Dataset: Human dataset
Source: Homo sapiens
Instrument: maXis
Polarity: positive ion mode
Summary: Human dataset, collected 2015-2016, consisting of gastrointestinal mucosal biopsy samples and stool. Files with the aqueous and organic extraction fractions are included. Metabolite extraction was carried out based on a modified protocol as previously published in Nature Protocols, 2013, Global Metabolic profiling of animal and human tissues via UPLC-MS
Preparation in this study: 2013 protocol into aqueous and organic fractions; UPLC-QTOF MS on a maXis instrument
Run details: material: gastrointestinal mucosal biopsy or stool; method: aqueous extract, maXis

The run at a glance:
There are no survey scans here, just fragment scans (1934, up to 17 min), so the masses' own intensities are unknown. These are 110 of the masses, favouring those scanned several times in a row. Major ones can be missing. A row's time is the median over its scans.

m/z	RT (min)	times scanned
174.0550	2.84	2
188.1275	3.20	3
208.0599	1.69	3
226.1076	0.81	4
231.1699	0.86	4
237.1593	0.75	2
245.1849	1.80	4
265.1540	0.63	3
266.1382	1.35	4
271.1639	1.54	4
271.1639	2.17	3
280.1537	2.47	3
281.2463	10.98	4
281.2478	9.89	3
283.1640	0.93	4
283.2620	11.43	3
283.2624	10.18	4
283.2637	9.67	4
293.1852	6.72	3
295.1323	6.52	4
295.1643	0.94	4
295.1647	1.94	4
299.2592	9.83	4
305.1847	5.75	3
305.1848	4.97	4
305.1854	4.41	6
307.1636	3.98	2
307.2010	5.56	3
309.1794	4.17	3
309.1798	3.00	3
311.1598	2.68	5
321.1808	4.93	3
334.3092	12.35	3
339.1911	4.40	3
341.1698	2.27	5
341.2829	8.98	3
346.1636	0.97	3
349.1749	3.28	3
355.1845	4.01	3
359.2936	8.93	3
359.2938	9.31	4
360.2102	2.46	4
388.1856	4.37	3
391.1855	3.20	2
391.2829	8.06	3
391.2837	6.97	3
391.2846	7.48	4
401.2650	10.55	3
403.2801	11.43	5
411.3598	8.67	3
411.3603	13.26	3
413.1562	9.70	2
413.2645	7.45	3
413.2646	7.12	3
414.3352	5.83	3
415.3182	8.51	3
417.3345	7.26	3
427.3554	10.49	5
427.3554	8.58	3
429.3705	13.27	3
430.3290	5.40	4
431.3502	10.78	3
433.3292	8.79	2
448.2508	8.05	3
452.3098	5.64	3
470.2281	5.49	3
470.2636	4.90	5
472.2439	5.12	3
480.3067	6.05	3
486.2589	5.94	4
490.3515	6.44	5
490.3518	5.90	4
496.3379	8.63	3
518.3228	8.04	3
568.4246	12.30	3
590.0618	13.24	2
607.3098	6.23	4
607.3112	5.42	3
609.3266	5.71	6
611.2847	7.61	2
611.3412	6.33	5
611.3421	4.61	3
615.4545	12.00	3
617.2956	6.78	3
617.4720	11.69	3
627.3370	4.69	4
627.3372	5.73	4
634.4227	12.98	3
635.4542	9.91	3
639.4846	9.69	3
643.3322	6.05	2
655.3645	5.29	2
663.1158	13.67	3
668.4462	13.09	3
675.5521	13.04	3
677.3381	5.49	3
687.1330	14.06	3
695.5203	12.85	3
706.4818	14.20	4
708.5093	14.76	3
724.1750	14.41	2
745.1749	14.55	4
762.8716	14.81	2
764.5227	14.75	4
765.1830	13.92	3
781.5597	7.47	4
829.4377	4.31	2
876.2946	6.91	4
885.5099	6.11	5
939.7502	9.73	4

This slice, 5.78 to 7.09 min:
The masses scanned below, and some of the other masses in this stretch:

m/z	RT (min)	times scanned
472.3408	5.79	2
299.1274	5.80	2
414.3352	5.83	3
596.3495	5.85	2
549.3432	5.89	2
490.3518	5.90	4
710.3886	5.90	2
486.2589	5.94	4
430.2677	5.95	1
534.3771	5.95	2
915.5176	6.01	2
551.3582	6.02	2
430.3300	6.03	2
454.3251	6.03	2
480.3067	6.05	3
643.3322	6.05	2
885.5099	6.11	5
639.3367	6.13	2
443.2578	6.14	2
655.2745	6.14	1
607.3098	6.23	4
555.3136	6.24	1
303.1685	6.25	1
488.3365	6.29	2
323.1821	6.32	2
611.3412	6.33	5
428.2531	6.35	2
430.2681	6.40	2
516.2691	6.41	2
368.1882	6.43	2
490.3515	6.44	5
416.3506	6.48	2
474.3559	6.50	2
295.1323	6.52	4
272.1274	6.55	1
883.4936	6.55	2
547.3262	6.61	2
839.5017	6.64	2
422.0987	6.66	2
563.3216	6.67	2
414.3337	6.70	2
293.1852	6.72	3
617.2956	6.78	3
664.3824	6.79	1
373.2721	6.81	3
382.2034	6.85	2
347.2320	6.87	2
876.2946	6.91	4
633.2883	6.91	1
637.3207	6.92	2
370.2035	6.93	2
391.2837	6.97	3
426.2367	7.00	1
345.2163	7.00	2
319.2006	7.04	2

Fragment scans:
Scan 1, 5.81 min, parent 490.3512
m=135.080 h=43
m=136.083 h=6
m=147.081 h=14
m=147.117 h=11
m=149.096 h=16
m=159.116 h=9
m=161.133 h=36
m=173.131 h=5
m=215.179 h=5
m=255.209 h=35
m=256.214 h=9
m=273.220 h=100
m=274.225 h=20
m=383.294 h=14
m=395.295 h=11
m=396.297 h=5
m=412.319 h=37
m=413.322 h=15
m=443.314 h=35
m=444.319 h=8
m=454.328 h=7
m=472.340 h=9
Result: The ion is C29H48NO5+. Estimated probability 0.97. Class: Steroids and steroid derivatives.
Annotated peaks: m/z 135.080 C9H11O+; m/z 147.081 C10H11O+; m/z 147.117 C11H15+; m/z 149.096 C10H13O+; m/z 161.133 C12H17+; m/z 215.179 C16H23+; m/z 273.220 C19H29O+; m/z 383.294 C26H39O2+ (loss of C3H9NO3); m/z 395.295 C27H39O2+; m/z 443.314 C28H43O4+ (loss of CH5NO); m/z 472.340 C29H46NO4+ (loss of H2O)

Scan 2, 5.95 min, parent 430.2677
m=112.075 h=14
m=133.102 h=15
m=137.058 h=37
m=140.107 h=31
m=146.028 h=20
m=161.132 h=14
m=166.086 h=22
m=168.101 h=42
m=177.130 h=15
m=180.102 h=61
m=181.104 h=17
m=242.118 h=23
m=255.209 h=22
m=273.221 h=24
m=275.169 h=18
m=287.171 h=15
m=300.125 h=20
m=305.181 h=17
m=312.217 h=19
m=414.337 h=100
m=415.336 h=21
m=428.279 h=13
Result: Small ions: 161.132 C12H17+, 140.107 C8H14NO+.

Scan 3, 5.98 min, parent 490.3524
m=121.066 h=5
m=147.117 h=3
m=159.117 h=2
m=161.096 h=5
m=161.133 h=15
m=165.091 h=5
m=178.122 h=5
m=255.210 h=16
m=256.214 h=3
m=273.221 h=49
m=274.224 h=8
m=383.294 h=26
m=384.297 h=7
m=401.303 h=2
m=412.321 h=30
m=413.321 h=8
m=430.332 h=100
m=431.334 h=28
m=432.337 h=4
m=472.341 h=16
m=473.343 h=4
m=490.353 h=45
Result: C29H48NO5+; most likely C29H47NO5 as [M+H]+. No structure assigned. Estimated probability 0.94.
Annotated peaks: m/z 121.066 C8H9O+; m/z 161.096 C11H13O+; m/z 161.133 C12H17+; m/z 165.091 C10H13O2+; m/z 178.122 C11H16NO+; m/z 255.210 C19H27+; m/z 273.221 C19H29O+; m/z 383.294 C26H39O2+ (loss of C3H9NO3); m/z 412.321 C27H42NO2+ (loss of C2H6O3); m/z 430.332 C27H44NO3+ (loss of C2H4O2); m/z 472.341 C29H46NO4+ (loss of H2O); m/z 490.353 C29H48NO5+ precursor
Chance of each structure for C29H47NO5 [M+H]+: CC(=O)OC1CC(CO)CNC12OC1CC3C4CCC5CC(O)CCC5(C)C4CCC3(C)C1C2C (in silico): 15%; CC(=O)OC1CCC2(C)C(CCC3C2CCC2(C)C3CC3OC4(NCC(CO)CC4O)C(C)C32)C1 (in silico): 3%; none of these: 82%

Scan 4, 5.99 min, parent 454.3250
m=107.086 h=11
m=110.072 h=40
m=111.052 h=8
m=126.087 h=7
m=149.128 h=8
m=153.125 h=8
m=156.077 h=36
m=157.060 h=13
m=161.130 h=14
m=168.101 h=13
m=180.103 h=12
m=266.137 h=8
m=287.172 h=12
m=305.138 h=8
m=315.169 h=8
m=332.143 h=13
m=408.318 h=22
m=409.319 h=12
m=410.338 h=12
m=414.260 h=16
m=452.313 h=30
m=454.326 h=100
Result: Small ions: 157.060 C6H9N2O3+, 156.077 C6H10N3O2+, 149.128 C6H17N2O2+, 107.086 C8H11+. Ranked ion formulas (unconfirmed): C24H44N3O5+ 0.25.

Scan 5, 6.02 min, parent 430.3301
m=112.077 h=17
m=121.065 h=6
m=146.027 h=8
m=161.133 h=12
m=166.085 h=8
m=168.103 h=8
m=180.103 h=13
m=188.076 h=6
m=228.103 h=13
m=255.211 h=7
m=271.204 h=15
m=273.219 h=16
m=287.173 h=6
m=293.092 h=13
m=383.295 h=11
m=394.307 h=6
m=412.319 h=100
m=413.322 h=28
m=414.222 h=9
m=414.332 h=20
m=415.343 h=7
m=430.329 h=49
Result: The ion is C27H44NO3+. Estimated probability 0.97.
Annotated peaks: m/z 121.065 C8H9O+; m/z 161.133 C12H17+; m/z 166.085 C9H12NO2+; m/z 180.103 C10H14NO2+; m/z 255.211 C19H27+ (loss of C8H17NO3); m/z 383.295 C26H39O2+ (loss of CH5NO); m/z 412.319 C27H42NO2+ (loss of H2O); m/z 430.329 C27H44NO3+ precursor

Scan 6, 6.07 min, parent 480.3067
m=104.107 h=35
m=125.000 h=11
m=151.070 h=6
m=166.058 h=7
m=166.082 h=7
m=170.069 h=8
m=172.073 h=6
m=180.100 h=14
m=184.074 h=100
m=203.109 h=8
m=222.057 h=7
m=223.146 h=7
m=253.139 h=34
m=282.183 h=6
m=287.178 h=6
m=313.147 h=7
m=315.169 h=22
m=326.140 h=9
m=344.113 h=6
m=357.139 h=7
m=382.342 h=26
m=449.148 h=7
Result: lysophosphatidylcholine; LPC 15:1; C23H46NO7P; [M+H]+.
Annotated peaks: m/z 104.107 C5H14NO+; m/z 125.000 C2H6O4P+; m/z 172.073 C4H15NO4P+; m/z 184.074 C5H15NO4P+; m/z 223.146 C10H24O3P+; m/z 282.183 C12H29NO4P+ (loss of C11H18O3); m/z 287.178 C15H28O3P+ (loss of C8H19NO4)

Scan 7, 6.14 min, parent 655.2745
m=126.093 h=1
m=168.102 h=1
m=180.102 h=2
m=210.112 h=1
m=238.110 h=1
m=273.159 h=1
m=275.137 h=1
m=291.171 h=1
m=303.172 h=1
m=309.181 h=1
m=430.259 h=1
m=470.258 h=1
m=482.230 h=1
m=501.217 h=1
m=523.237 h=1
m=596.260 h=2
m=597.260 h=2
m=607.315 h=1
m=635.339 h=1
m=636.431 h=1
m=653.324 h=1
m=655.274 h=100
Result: Ion formula probably C36H39N4O8+. Estimated probability 0.59.
Annotated peaks: m/z 168.102 C9H14NO2+; m/z 180.102 C10H14NO2+; m/z 210.112 C11H16NO3+; m/z 238.110 C15H14N2O+•; m/z 273.159 C16H21N2O2+; m/z 291.171 C16H23N2O3+; m/z 303.172 C20H21N3+•; m/z 309.181 C16H25N2O4+; m/z 470.258 C33H32N3+ (loss of C3H7NO8); m/z 501.217 C33H29N2O3+ (loss of C3H10N2O5); m/z 523.237 C33H33NO5+•; m/z 596.260 C34H36N4O6+•; m/z 597.260 C35H37N2O7+ (loss of CH2N2O); m/z 655.274 C36H39N4O8+ precursor

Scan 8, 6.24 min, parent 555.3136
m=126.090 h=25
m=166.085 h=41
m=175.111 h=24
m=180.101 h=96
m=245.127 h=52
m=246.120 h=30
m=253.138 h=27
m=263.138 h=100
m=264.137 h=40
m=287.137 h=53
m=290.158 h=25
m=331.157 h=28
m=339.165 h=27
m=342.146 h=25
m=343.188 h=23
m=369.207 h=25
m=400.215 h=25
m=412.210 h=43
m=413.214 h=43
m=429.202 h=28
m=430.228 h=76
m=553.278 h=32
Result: No confident match or formula.

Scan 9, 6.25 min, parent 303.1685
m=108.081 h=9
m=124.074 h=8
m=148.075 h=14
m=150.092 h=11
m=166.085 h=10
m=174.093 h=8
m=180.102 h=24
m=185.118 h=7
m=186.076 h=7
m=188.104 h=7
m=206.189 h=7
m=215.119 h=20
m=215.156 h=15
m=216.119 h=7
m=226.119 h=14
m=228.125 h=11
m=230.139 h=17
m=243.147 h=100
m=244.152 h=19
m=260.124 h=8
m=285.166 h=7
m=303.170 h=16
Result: Ion formula probably C17H23N2O3+. May be an in-source fragment.

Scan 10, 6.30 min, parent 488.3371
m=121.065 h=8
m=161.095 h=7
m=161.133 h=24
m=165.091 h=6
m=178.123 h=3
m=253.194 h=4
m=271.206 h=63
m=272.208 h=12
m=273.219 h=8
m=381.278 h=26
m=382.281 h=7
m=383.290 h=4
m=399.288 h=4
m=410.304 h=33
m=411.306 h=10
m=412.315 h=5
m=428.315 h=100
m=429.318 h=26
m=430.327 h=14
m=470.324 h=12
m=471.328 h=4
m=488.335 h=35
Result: C29H46NO5+; most likely C29H45NO5 as [M+H]+. No structure assigned. Estimated probability 0.97.
Annotated peaks: m/z 121.065 C8H9O+; m/z 161.095 C11H13O+; m/z 161.133 C12H17+; m/z 165.091 C10H13O2+; m/z 271.206 C19H27O+; m/z 381.278 C26H37O2+ (loss of C3H9NO3); m/z 410.304 C27H40NO2+ (loss of C2H6O3); m/z 428.315 C27H42NO3+ (loss of C2H4O2); m/z 470.324 C29H44NO4+ (loss of H2O); m/z 488.335 C29H46NO5+ precursor

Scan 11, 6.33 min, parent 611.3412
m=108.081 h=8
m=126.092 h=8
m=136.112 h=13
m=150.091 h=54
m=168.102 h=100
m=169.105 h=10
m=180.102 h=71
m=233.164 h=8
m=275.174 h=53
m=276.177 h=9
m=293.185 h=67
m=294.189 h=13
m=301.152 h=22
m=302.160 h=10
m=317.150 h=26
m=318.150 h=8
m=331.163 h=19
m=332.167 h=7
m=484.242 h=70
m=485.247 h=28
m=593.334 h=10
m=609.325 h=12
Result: C33H47N4O7+; most likely C33H46N4O7 as [M+H]+. No structure assigned. Estimated probability 0.92.
Annotated peaks: m/z 108.081 C7H10N+; m/z 126.092 C7H12NO+; m/z 136.112 C9H14N+; m/z 150.091 C9H12NO+; m/z 168.102 C9H14NO2+; m/z 180.102 C10H14NO2+; m/z 233.164 C14H21N2O+; m/z 275.174 C16H23N2O2+; m/z 293.185 C16H25N2O3+; m/z 301.152 C14H23NO6+•; m/z 302.160 C14H24NO6+; m/z 317.150 C17H21N2O4+; m/z 318.150 C21H20NO2+; m/z 331.163 C18H23N2O4+; m/z 484.242 C26H34N3O6+ (loss of C7H13NO); m/z 593.334 C33H45N4O6+ (loss of H2O)

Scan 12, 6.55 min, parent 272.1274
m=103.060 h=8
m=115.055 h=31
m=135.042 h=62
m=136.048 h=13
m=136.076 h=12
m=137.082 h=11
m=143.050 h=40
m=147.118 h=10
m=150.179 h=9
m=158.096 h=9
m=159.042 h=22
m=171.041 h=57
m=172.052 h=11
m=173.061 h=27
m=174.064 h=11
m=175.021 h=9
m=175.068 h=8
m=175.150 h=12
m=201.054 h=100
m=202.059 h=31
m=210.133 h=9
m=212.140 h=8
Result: The ion is C16H18NO3+. A better scan would help confirm this.

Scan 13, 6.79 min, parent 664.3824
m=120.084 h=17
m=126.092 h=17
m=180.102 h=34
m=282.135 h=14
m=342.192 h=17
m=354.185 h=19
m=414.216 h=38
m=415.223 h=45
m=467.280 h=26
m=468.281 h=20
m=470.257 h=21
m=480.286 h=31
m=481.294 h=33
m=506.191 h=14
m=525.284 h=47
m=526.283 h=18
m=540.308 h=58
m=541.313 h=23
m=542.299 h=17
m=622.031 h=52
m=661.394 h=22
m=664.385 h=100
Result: Small ions: 126.092 C7H12NO+.

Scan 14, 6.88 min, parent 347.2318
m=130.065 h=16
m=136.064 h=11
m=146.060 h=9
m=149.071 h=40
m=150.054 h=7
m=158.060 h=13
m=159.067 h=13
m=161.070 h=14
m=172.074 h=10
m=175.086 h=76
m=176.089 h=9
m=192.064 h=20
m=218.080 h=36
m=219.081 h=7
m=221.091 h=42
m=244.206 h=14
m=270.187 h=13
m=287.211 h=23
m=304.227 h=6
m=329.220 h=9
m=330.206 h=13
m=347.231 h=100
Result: C20H31N2O3+; most likely C20H30N2O3 as [M+H]+. No structure assigned. Estimated probability 0.89.
Annotated peaks: m/z 130.065 C9H8N+; m/z 146.060 C9H8NO+; m/z 149.071 C8H9N2O+ (loss of C12H22O2); m/z 158.060 C10H8NO+ (loss of C10H23NO2); m/z 159.067 C10H9NO+•; m/z 161.070 C9H9N2O+ (loss of C11H22O2); m/z 175.086 C10H11N2O+ (loss of C10H20O2); m/z 218.080 C12H12NO3+ (loss of C8H19N); m/z 221.091 C11H13N2O3+ (loss of C9H18); m/z 244.206 C17H26N+ (loss of C3H5NO3); m/z 270.187 C18H24NO+ (loss of C2H7NO2); m/z 287.211 C18H27N2O+ (loss of C2H4O2); m/z 304.227 C19H30NO2+ (loss of HNCO); m/z 330.206 C20H28NO3+ (loss of NH3); m/z 347.231 C20H31N2O3+ precursor

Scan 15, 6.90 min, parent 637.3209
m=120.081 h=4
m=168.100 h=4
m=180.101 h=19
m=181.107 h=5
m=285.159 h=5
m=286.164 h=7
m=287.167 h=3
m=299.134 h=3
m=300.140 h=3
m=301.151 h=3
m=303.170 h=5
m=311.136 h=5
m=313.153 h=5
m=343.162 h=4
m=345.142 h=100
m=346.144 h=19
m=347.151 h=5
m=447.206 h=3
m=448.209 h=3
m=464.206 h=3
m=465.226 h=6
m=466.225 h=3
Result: Ion formula probably C34H45N4O8+. Estimated probability 0.64.
Annotated peaks: m/z 180.101 C10H14NO2+; m/z 285.159 C17H21N2O2+; m/z 303.170 C17H23N2O3+; m/z 313.153 C18H21N2O3+; m/z 343.162 C14H23N4O6+; m/z 345.142 C15H23NO8+•; m/z 465.226 C28H33O6+ (loss of C6H12N4O2)

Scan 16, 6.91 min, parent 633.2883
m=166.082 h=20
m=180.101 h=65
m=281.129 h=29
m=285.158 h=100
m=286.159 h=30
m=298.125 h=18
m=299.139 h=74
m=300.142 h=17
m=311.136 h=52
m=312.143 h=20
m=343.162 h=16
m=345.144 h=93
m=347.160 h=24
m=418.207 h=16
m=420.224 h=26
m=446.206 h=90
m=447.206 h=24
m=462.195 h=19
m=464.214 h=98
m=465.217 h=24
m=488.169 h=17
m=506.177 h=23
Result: Not annotated.

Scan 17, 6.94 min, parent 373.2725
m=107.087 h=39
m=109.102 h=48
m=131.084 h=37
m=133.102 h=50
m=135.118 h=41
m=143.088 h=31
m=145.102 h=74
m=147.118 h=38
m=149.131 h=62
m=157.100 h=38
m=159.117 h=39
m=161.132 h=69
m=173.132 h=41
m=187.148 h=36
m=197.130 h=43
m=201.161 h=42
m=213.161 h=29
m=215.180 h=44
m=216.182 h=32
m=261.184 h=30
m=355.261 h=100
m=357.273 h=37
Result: The ion is C24H37O3+.

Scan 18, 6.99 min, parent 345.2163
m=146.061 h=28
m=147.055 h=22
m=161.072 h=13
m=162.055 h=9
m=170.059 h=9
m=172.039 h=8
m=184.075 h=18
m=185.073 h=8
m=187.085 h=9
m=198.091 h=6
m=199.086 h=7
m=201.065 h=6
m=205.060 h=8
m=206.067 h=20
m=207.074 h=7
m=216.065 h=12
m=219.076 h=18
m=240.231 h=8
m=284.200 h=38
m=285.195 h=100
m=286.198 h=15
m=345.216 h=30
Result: C20H29N2O3+; most likely C20H28N2O3 as [M+H]+. No structure assigned. Estimated probability 0.85.
Annotated peaks: m/z 146.061 C9H8NO+ (loss of C11H21NO2); m/z 147.055 C8H7N2O+ (loss of C12H22O2); m/z 161.072 C9H9N2O+ (loss of C11H20O2); m/z 162.055 C9H8NO2+ (loss of C11H21NO); m/z 170.059 C11H8NO+ (loss of C9H21NO2); m/z 172.039 C10H6NO2+ (loss of C10H23NO); m/z 184.075 C12H10NO+ (loss of C8H19NO2); m/z 198.091 C13H12NO+ (loss of C7H17NO2); m/z 199.086 C12H11N2O+ (loss of C8H18O2); m/z 201.065 C11H9N2O2+ (loss of C9H20O); m/z 205.060 C10H9N2O3+ (loss of C10H20); m/z 216.065 C12H10NO3+ (loss of C8H19N); m/z 219.076 C11H11N2O3+ (loss of C9H18); m/z 284.200 C19H26NO+ (loss of CH3NO2); m/z 285.195 C18H25N2O+ (loss of C2H4O2); m/z 345.216 C20H29N2O3+ precursor

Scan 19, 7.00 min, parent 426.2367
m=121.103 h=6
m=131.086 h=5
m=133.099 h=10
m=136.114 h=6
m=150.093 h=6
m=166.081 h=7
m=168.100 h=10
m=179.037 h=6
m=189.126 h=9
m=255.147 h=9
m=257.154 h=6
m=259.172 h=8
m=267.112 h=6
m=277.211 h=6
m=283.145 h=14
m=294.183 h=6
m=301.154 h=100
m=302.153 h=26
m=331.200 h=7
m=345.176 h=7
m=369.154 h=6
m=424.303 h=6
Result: Unknown.

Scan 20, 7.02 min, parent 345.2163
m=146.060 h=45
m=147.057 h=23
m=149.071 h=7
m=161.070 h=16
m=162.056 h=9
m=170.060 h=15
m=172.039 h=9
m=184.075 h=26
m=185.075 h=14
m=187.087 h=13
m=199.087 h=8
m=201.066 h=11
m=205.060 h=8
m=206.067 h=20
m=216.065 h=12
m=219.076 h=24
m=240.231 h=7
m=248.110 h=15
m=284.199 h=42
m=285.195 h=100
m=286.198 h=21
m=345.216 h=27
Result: C20H29N2O3+; most likely C20H28N2O3 as [M+H]+. No structure assigned. Estimated probability 0.83.
Annotated peaks: m/z 146.060 C9H8NO+ (loss of C11H21NO2); m/z 149.071 C8H9N2O+ (loss of C12H20O2); m/z 161.070 C9H9N2O+ (loss of C11H20O2); m/z 162.056 C9H8NO2+ (loss of C11H21NO); m/z 170.060 C11H8NO+ (loss of C9H21NO2); m/z 172.039 C10H6NO2+ (loss of C10H23NO); m/z 184.075 C12H10NO+ (loss of C8H19NO2); m/z 187.087 C11H11N2O+ (loss of C9H18O2); m/z 199.087 C12H11N2O+ (loss of C8H18O2); m/z 201.066 C11H9N2O2+ (loss of C9H20O); m/z 205.060 C10H9N2O3+ (loss of C10H20); m/z 216.065 C12H10NO3+ (loss of C8H19N); m/z 219.076 C11H11N2O3+ (loss of C9H18); m/z 285.195 C18H25N2O+ (loss of C2H4O2); m/z 345.216 C20H29N2O3+ precursor

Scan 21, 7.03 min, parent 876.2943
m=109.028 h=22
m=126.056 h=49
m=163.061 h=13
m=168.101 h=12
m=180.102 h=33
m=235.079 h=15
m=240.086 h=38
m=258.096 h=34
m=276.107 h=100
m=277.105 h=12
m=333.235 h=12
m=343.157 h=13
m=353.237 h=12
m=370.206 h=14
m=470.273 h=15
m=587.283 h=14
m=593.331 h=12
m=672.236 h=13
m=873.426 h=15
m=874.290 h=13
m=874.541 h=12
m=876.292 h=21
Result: Small ions: 126.056 C6H8NO2+, 109.028 C6H5O2+.

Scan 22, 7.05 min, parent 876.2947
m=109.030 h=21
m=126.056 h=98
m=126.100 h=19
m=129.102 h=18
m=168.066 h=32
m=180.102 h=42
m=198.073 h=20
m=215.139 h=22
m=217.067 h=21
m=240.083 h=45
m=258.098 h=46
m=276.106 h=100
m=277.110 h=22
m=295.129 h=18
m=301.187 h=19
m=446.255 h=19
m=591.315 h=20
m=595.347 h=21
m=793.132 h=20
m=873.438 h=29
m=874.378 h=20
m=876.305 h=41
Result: Ion formula probably C32H55NNaO25+. Estimated probability 0.58.
Annotated peaks: m/z 180.102 C10H14NO2+; m/z 198.073 C7H13NNaO4+; m/z 217.067 C7H14NaO6+; m/z 240.083 C9H15NNaO5+; m/z 258.098 C11H16NO6+; m/z 276.106 C9H19NNaO7+; m/z 446.255 C25H36NO6+; m/z 876.305 C32H55NNaO25+ precursor
Chance of each structure for C32H55NO25 [M+Na]+: CC(=O)NC1C(OC2C(O)C(CO)OC(OC3C(O)C(CO)OC(OC4C(CO)OC(O)C(O)C4O)C3OC3OC(C)C(O)C(O)C3O)C2O)OC(CO)C(O)C1O: 14%; CC(=O)NC1C(OC2C(O)C(CO)OC(OC3C(CO)OC(O)C(O)C3OC3OC(CO)C(O)C(O)C3O)C2O)OC(CO)C(OC2OC(C)C(O)C(O)C2O)C1O: 7%; CC(=O)NC1C(OC2C(O)C(CO)OC(OC(C(O)CO)C(O)C(O)C=O)C2O)OC(CO)C(OC2OC(CO)C(O)C(O)C2OC2OC(C)C(O)C(O)C2O)C1O: 5%; CC(=O)NC1C(OC2C(O)C(CO)OC(OC(C(O)CO)C(OC3OC(C)C(O)C(O)C3O)C(O)C=O)C2O)OC(CO)C(OC2OC(CO)C(O)C(O)C2O)C1O: 3%; CC(=O)NC1C(O)OC(CO)C(OC2OC(CO)C(O)C(O)C2O)C1OC1OC(CO)C(OC2OC(COC3OC(C)C(O)C(O)C3O)C(O)C(O)C2O)C(O)C1O: 3%; none of these: 68%

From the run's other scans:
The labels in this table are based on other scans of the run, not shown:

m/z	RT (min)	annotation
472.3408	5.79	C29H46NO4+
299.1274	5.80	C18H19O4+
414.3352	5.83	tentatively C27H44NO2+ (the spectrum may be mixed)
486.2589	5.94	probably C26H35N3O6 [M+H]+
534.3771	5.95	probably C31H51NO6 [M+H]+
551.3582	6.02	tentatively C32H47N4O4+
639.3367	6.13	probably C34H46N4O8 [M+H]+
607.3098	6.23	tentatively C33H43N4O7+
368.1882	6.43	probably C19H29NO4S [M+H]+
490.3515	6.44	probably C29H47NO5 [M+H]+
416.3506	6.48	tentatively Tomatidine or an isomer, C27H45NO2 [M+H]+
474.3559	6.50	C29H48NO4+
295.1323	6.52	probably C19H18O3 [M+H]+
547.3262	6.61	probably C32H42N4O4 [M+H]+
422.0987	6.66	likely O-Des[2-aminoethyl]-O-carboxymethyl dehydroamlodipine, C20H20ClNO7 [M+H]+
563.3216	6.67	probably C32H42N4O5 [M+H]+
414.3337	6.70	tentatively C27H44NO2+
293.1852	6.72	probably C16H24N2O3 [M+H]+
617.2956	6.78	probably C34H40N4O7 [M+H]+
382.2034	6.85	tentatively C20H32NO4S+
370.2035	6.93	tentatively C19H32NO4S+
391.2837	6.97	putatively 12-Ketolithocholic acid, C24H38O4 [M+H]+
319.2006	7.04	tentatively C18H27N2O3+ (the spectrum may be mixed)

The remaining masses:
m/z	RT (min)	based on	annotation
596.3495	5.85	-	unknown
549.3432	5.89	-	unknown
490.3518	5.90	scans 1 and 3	probably C29H47NO5 [M+H]+
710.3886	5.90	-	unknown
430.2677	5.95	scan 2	unknown
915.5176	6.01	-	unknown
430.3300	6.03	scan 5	C27H44NO3+
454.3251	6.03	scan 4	unknown
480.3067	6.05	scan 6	LPC 15:1, C23H46NO7P [M+H]+
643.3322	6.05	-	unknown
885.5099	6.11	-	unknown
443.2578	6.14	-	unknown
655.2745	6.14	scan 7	tentatively C36H39N4O8+
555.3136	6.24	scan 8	unknown
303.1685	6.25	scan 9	tentatively C17H23N2O3+
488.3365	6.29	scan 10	probably C29H45NO5 [M+H]+
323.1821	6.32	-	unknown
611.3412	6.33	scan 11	probably C33H46N4O7 [M+H]+
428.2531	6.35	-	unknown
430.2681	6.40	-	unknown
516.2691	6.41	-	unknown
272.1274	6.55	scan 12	probably C16H18NO3+
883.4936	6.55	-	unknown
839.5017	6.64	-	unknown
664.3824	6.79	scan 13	unknown
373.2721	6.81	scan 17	probably C24H37O3+
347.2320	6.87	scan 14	probably C20H30N2O3 [M+H]+
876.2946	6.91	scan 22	tentatively C32H55NNaO25+
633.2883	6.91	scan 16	unknown
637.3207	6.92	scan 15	tentatively C34H45N4O8+
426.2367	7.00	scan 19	unknown
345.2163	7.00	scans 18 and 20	probably C20H28N2O3 [M+H]+